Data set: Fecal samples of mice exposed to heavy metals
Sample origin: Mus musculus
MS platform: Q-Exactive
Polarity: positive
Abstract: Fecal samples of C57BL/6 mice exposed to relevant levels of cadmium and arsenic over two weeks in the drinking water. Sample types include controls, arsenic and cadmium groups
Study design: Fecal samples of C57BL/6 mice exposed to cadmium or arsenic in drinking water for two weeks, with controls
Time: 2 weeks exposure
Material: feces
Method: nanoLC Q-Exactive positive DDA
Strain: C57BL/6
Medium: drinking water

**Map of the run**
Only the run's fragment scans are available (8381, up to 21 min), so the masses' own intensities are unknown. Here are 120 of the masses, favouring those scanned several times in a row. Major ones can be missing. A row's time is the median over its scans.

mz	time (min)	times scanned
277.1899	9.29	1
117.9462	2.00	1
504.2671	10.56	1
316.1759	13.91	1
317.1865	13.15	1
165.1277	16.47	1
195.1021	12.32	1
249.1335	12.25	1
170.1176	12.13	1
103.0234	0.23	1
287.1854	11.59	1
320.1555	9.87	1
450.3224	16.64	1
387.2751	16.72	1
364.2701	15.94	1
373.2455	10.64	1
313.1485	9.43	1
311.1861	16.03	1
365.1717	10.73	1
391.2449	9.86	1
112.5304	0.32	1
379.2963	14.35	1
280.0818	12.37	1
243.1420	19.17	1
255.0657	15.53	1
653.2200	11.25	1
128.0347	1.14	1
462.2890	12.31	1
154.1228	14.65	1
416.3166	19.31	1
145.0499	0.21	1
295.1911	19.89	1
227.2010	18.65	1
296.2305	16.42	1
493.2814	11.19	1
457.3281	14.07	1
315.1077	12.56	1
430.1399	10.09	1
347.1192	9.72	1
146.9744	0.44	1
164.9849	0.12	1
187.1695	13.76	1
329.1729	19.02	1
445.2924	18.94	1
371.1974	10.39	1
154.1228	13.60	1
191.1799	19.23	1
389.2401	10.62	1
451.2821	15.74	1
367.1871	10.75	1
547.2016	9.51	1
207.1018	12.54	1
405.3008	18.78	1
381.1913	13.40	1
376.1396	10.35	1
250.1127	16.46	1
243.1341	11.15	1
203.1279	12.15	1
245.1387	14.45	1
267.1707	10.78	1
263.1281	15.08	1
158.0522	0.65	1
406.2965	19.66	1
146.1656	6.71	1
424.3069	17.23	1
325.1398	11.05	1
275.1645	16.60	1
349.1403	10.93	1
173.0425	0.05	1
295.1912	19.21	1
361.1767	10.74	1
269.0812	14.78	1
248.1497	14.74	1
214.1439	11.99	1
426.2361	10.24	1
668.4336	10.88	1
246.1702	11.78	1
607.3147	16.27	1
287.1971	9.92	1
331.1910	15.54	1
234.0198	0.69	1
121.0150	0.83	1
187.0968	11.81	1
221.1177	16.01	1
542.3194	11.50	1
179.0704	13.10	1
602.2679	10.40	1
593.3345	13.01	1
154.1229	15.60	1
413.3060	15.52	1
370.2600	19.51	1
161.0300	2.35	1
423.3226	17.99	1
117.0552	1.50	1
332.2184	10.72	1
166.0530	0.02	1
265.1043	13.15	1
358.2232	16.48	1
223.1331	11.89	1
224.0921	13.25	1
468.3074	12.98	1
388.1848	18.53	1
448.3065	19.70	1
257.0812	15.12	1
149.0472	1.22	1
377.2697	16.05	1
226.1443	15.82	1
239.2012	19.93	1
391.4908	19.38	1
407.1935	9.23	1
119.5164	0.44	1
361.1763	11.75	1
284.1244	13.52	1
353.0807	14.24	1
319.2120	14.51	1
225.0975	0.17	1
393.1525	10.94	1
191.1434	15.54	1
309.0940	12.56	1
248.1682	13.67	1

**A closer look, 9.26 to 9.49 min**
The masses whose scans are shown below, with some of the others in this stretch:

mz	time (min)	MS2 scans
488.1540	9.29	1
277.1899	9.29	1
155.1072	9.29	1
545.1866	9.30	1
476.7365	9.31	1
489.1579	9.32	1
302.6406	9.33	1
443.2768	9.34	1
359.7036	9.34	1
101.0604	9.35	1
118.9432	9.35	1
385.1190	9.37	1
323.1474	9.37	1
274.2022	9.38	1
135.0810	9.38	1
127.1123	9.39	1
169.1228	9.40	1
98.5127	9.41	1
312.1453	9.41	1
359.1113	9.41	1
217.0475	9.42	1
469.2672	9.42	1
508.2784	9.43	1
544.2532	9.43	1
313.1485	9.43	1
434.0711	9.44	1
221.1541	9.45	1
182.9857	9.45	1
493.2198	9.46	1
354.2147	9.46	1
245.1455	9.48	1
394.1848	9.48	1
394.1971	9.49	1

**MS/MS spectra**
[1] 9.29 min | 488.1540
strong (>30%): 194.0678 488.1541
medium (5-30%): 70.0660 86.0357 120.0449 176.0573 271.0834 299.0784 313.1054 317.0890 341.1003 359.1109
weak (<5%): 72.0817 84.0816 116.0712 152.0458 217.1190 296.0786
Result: Fragment formulas: 359.1109 C15H15N6O5+, 317.0890 C14H13N4O5+, 120.0449 C7H6NO+, 116.0712 C5H10NO2+, 84.0816 C5H10N+, 70.0660 C4H8N+. Best ion formula, uncertain: C20H22N7O8+.

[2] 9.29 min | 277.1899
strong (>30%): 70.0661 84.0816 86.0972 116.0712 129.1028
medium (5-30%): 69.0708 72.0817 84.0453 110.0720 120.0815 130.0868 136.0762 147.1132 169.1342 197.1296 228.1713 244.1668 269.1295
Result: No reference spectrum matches. No confident formula. By mass alone: 129.1028 C6H13N2O+, 116.0712 C5H10NO2+, 86.0972 C5H12N+, 84.0816 C5H10N+, 70.0661 C4H8N+. Often a marker: 86.0972 (leucine or isoleucine immonium), 84.0816 (lysine or pipecolate immonium), 70.0661 (proline immonium); isomers are possible.

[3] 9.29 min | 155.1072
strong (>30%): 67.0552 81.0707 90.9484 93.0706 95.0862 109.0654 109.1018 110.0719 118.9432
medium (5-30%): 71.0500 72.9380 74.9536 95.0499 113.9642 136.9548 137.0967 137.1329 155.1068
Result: Fragments: 109.1018 C8H13+, 109.0654 C7H9O+, 95.0862 C7H11+, 93.0706 C7H9+, 81.0707 C6H9+, 67.0552 C5H7+. C9H15O2+; most likely C9H14O2 as [M+H]+. No structure assigned.

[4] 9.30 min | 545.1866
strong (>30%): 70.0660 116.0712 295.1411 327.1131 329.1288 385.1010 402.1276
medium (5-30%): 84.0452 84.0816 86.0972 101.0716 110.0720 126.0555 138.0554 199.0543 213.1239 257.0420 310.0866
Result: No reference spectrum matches. Candidate ion formulas, none certain: C27H23F2N8O3+ 0.48; C24H24F3N8O4+ 0.48. By mass alone: 138.0554 C7H8NO2+, 126.0555 C6H8NO2+, 116.0712 C5H10NO2+, 101.0716 C4H9N2O+, 70.0660 C4H8N+. Often a marker: 70.0660 (proline immonium); isomers are possible.

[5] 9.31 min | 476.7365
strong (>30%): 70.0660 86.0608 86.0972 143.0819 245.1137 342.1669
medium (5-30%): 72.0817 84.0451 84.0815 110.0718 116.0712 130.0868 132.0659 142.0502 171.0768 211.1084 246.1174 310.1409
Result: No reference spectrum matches. No confident formula. By mass alone: 171.0768 C7H11N2O3+, 143.0819 C6H11N2O2+, 86.0972 C5H12N+, 86.0608 C4H8NO+, 70.0660 C4H8N+. Often a marker: 86.0972 (leucine or isoleucine immonium), 70.0660 (proline immonium); isomers are possible.

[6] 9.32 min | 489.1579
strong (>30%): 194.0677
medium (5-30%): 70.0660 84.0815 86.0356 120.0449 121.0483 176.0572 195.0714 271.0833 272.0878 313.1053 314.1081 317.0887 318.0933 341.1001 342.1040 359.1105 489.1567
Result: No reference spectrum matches. Candidate ion formulas, none certain: C24H24F3N4O2S+ 0.25. By mass alone: 84.0815 C5H10N+, 70.0660 C4H8N+.

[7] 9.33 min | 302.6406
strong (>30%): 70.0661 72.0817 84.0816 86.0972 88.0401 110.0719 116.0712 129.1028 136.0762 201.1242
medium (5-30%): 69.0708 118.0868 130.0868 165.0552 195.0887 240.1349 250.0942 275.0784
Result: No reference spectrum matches. No confident formula. By mass alone: 88.0401 C3H6NO2+, 86.0972 C5H12N+, 84.0816 C5H10N+, 72.0817 C4H10N+, 70.0661 C4H8N+. Often a marker: 86.0972 (leucine or isoleucine immonium), 84.0816 (lysine or pipecolate immonium), 70.0661 (proline immonium); isomers are possible.

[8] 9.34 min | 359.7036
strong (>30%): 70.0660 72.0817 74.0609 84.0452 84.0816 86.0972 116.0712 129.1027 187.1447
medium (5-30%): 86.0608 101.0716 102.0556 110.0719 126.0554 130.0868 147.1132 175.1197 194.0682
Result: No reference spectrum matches. No confident formula. By mass alone: 129.1027 C6H13N2O+, 86.0972 C5H12N+, 84.0816 C5H10N+, 72.0817 C4H10N+, 70.0660 C4H8N+. Often a marker: 86.0972 (leucine or isoleucine immonium), 84.0816 (lysine or pipecolate immonium), 70.0660 (proline immonium); isomers are possible.

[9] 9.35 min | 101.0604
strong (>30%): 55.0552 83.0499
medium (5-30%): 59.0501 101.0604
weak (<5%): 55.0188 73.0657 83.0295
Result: Fragments: 83.0499 C5H7O+, 59.0501 C3H7O+, 55.0552 C4H7+. C5H9O2+; most likely C5H8O2 as [M+H]+. No structure assigned. Class: Lactones.
Ranked candidates for C5H8O2 [M+H]+: 5-valerolactone, O=C1CCCCO1: 0.47; pent-2-enoic acid, CCC=CC(=O)O: 0.09; 4-ethyloxetan-2-one, CCC1CC(=O)O1: 0.05; other: 0.39

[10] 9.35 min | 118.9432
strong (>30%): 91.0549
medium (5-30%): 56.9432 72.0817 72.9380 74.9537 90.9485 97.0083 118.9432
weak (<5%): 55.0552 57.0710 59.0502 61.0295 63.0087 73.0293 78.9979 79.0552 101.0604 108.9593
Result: Reads as iron adduct ion (FeCH3O3+).

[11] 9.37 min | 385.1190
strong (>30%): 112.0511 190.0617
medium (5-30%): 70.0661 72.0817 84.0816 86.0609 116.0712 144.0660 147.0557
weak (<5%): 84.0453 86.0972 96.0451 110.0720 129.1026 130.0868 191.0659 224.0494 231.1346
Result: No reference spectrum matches. Candidate ion formulas, none certain: C15H21N4O6S+ 0.09. By mass alone: 144.0660 C6H10NO3+, 112.0511 C4H6N3O+, 86.0609 C4H8NO+, 84.0816 C5H10N+, 70.0661 C4H8N+.

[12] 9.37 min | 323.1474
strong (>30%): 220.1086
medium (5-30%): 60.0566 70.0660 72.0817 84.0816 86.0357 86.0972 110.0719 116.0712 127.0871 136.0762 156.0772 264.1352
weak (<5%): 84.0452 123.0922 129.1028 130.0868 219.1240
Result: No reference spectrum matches. No confident formula. By mass alone: 156.0772 C6H10N3O2+, 136.0762 C8H10NO+, 86.0972 C5H12N+, 84.0816 C5H10N+, 70.0660 C4H8N+. Often a marker: 136.0762 (tyrosine immonium); isomers are possible.

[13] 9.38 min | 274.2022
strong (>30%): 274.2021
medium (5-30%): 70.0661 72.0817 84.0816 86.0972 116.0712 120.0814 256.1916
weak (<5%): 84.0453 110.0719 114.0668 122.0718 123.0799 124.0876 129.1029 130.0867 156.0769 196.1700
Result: C14H28NO4+; most likely C14H27NO4 as [M+H]+. No structure assigned.
Ranked candidates for C14H27NO4 [M+H]+: 2-(nonylamino)pentanedioic acid, CCCCCCCCCNC(CCC(=O)O)C(=O)O: 0.11; other: 0.89

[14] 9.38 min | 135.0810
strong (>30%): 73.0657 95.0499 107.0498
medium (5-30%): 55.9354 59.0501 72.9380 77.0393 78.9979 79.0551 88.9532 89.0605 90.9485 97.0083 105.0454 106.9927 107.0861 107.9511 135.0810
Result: Assigned ions: 107.0498 C7H7O+, 95.0499 C6H7O+. Ion formula C9H11O+; adduct and structure open.

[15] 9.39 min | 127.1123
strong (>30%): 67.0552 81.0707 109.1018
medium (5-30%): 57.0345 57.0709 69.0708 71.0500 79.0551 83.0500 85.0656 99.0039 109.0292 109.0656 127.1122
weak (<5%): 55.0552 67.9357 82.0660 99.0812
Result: Assigned ions: 109.1018 C8H13+, 81.0707 C6H9+, 69.0708 C5H9+, 67.0552 C5H7+. Ion formula C8H15O+; adduct and structure open.

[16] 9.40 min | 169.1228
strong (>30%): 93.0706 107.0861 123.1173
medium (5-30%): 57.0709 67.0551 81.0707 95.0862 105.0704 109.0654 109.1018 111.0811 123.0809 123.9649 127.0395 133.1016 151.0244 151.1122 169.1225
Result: Fragment formulas: 123.1173 C9H15+, 107.0861 C8H11+, 93.0706 C7H9+. C10H17O2+; most likely C10H16O2 as [M+H]+. No structure assigned.

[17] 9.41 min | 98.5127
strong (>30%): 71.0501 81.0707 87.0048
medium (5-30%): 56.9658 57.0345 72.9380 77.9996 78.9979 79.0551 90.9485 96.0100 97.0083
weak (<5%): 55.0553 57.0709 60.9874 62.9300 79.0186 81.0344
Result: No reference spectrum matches. No confident formula.

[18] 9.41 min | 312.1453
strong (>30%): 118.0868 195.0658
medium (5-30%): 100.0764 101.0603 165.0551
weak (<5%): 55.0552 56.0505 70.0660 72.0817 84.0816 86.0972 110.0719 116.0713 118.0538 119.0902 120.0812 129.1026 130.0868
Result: Assigned ions: 195.0658 C10H11O4+, 118.0868 C5H12NO2+. Best ion formula, uncertain: C15H22NO6+.

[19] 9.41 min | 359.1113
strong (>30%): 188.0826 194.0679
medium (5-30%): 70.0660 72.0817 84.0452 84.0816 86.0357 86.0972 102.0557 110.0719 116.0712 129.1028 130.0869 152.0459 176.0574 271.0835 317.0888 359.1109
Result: Best ion formula, uncertain: C15H15N6O5+. This ion alone may not settle the call.

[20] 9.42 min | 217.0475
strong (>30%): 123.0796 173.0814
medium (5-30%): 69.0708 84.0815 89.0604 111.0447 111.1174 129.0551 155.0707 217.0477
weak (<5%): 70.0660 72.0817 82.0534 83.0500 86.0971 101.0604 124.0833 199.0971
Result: Ion formula C10H10NaO4+; adduct and structure open. This ion alone may not settle the call. Some main peaks are unassigned, so the spectrum may be mixed.

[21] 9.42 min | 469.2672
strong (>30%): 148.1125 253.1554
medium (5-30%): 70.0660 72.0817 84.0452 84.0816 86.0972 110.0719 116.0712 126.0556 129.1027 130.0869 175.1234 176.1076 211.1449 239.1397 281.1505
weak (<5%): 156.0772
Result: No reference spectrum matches. Candidate ion formulas, none certain: C22H37N4O7+ 0.08. By mass alone: 148.1125 C10H14N+, 116.0712 C5H10NO2+, 86.0972 C5H12N+, 84.0816 C5H10N+, 70.0660 C4H8N+. Often a marker: 84.0816 (lysine or pipecolate immonium), 70.0660 (proline immonium); isomers are possible.

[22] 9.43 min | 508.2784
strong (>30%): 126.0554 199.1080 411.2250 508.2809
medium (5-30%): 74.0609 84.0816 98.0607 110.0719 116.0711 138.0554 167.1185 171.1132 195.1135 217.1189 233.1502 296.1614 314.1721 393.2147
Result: Fragments: 411.2250 C19H31N4O6+, 199.1080 C9H15N2O3+, 126.0554 C6H8NO2+. C24H38N5O7+; most likely C24H37N5O7 as [M+H]+. No structure assigned. Class: Polypeptides.
Ranked candidates for C24H37N5O7 [M+H]+: CC(O)C(NC(=O)C1CCCN1C(=O)C1CCCN1C(=O)C1CCCN1)C(=O)N1CCCC1C(=O)O (in silico): 0.13; CC(O)C(NC(=O)C1CCCN1C(=O)C1CCCN1)C(=O)N1CCCC1C(=O)N1CCCC1C(=O)O: 0.10; other: 0.77

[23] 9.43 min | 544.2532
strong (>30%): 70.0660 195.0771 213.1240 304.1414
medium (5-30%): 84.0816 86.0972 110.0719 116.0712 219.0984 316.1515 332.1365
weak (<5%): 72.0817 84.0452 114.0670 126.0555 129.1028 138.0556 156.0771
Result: Fragments: 213.1240 C10H17N2O3+, 70.0660 C4H8N+. Best ion formula, uncertain: C25H34N7O7+.

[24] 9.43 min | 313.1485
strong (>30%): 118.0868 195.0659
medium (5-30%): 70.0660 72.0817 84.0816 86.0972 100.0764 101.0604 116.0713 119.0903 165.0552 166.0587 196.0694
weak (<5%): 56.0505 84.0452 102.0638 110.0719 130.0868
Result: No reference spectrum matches. No confident formula. By mass alone: 118.0868 C5H12NO2+, 116.0713 C5H10NO2+, 101.0604 C5H9O2+, 84.0816 C5H10N+, 70.0660 C4H8N+.

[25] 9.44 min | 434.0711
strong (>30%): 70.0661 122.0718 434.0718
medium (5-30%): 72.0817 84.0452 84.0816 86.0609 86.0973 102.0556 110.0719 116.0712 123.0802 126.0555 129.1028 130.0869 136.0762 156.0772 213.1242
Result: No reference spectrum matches. Candidate ion formulas, none certain: C13H17N5O10P+ 0.17. By mass alone: 122.0718 C6H8N3+, 116.0712 C5H10NO2+, 86.0973 C5H12N+, 84.0816 C5H10N+, 70.0661 C4H8N+. Often a marker: 86.0973 (leucine or isoleucine immonium), 84.0816 (lysine or pipecolate immonium), 70.0661 (proline immonium); isomers are possible.

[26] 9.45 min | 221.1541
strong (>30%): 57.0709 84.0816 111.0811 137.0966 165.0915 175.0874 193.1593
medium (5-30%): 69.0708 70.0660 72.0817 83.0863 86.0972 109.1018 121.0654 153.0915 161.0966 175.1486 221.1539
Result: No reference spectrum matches. No confident formula. Neutral losses: CO to 193.1593, CH2O2 to 175.1486, C4H8 to 165.0915, C5H8 to 153.0915. By mass alone: 137.0966 C9H13O+, 111.0811 C7H11O+, 86.0972 C5H12N+, 84.0816 C5H10N+, 70.0660 C4H8N+. Often a marker: 86.0972 (leucine or isoleucine immonium), 84.0816 (lysine or pipecolate immonium), 70.0660 (proline immonium); isomers are possible.

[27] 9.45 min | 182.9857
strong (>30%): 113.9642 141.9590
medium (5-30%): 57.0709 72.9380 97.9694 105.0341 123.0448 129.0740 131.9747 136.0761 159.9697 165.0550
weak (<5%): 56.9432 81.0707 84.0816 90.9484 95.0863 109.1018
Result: Reads as iron adduct ion (FeC5H7N2O2+). This scan alone may not settle the call.

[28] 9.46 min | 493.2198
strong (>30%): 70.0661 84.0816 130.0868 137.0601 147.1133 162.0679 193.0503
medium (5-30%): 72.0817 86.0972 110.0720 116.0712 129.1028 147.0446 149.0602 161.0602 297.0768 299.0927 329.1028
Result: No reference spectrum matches. Candidate ion formulas, none certain: C24H33N2O9+ 0.17. By mass alone: 147.1133 C6H15N2O2+, 130.0868 C6H12NO2+, 116.0712 C5H10NO2+, 84.0816 C5H10N+, 70.0661 C4H8N+. Often a marker: 84.0816 (lysine or pipecolate immonium), 70.0661 (proline immonium); isomers are possible.

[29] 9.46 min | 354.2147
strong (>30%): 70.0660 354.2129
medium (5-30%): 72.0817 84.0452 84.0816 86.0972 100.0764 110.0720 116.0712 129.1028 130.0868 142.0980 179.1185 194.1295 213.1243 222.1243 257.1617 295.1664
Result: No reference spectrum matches. Candidate ion formulas, none certain: C16H28N5O4+ 0.44. By mass alone: 142.0980 C6H12N3O+, 116.0712 C5H10NO2+, 86.0972 C5H12N+, 84.0816 C5H10N+, 70.0660 C4H8N+. Often a marker: 86.0972 (leucine or isoleucine immonium), 84.0816 (lysine or pipecolate immonium), 70.0660 (proline immonium); isomers are possible.

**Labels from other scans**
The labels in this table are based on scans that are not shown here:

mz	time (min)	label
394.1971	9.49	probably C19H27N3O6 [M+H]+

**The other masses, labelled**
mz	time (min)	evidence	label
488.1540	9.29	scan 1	tentatively C20H22N7O8+
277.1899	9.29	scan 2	unknown
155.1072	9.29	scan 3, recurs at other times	probably C9H14O2 [M+H]+ (perhaps background, or a peak's tail)
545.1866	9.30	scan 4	unknown
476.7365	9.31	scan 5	unknown
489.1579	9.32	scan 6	unknown
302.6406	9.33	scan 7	unknown
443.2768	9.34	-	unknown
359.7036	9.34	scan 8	unknown
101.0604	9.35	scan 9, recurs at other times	probably C5H8O2 [M+H]+ (perhaps background, or a peak's tail)
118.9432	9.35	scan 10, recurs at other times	probably an iron adduct ion (perhaps background, or a peak's tail)
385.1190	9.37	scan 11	unknown
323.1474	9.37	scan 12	unknown
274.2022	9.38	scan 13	probably C14H27NO4 [M+H]+
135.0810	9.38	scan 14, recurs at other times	C9H11O+ (perhaps background, or a peak's tail)
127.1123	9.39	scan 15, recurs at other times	C8H15O+ (perhaps background, or a peak's tail)
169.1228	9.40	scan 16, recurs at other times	probably C10H16O2 [M+H]+ (perhaps background, or a peak's tail)
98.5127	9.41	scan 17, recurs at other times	unknown (perhaps background, or a peak's tail)
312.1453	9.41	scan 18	tentatively C15H22NO6+
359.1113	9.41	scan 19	tentatively C15H15N6O5+
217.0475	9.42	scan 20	probably C10H10NaO4+ (the spectrum may be mixed)
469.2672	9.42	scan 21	unknown
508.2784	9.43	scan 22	probably C24H37N5O7 [M+H]+
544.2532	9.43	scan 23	tentatively C25H34N7O7+
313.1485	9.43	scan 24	unknown
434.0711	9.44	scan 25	unknown
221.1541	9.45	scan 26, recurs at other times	unknown (perhaps background, or a peak's tail)
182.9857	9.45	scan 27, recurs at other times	probably an iron adduct ion (perhaps background, or a peak's tail)
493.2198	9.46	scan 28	unknown
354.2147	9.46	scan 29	unknown
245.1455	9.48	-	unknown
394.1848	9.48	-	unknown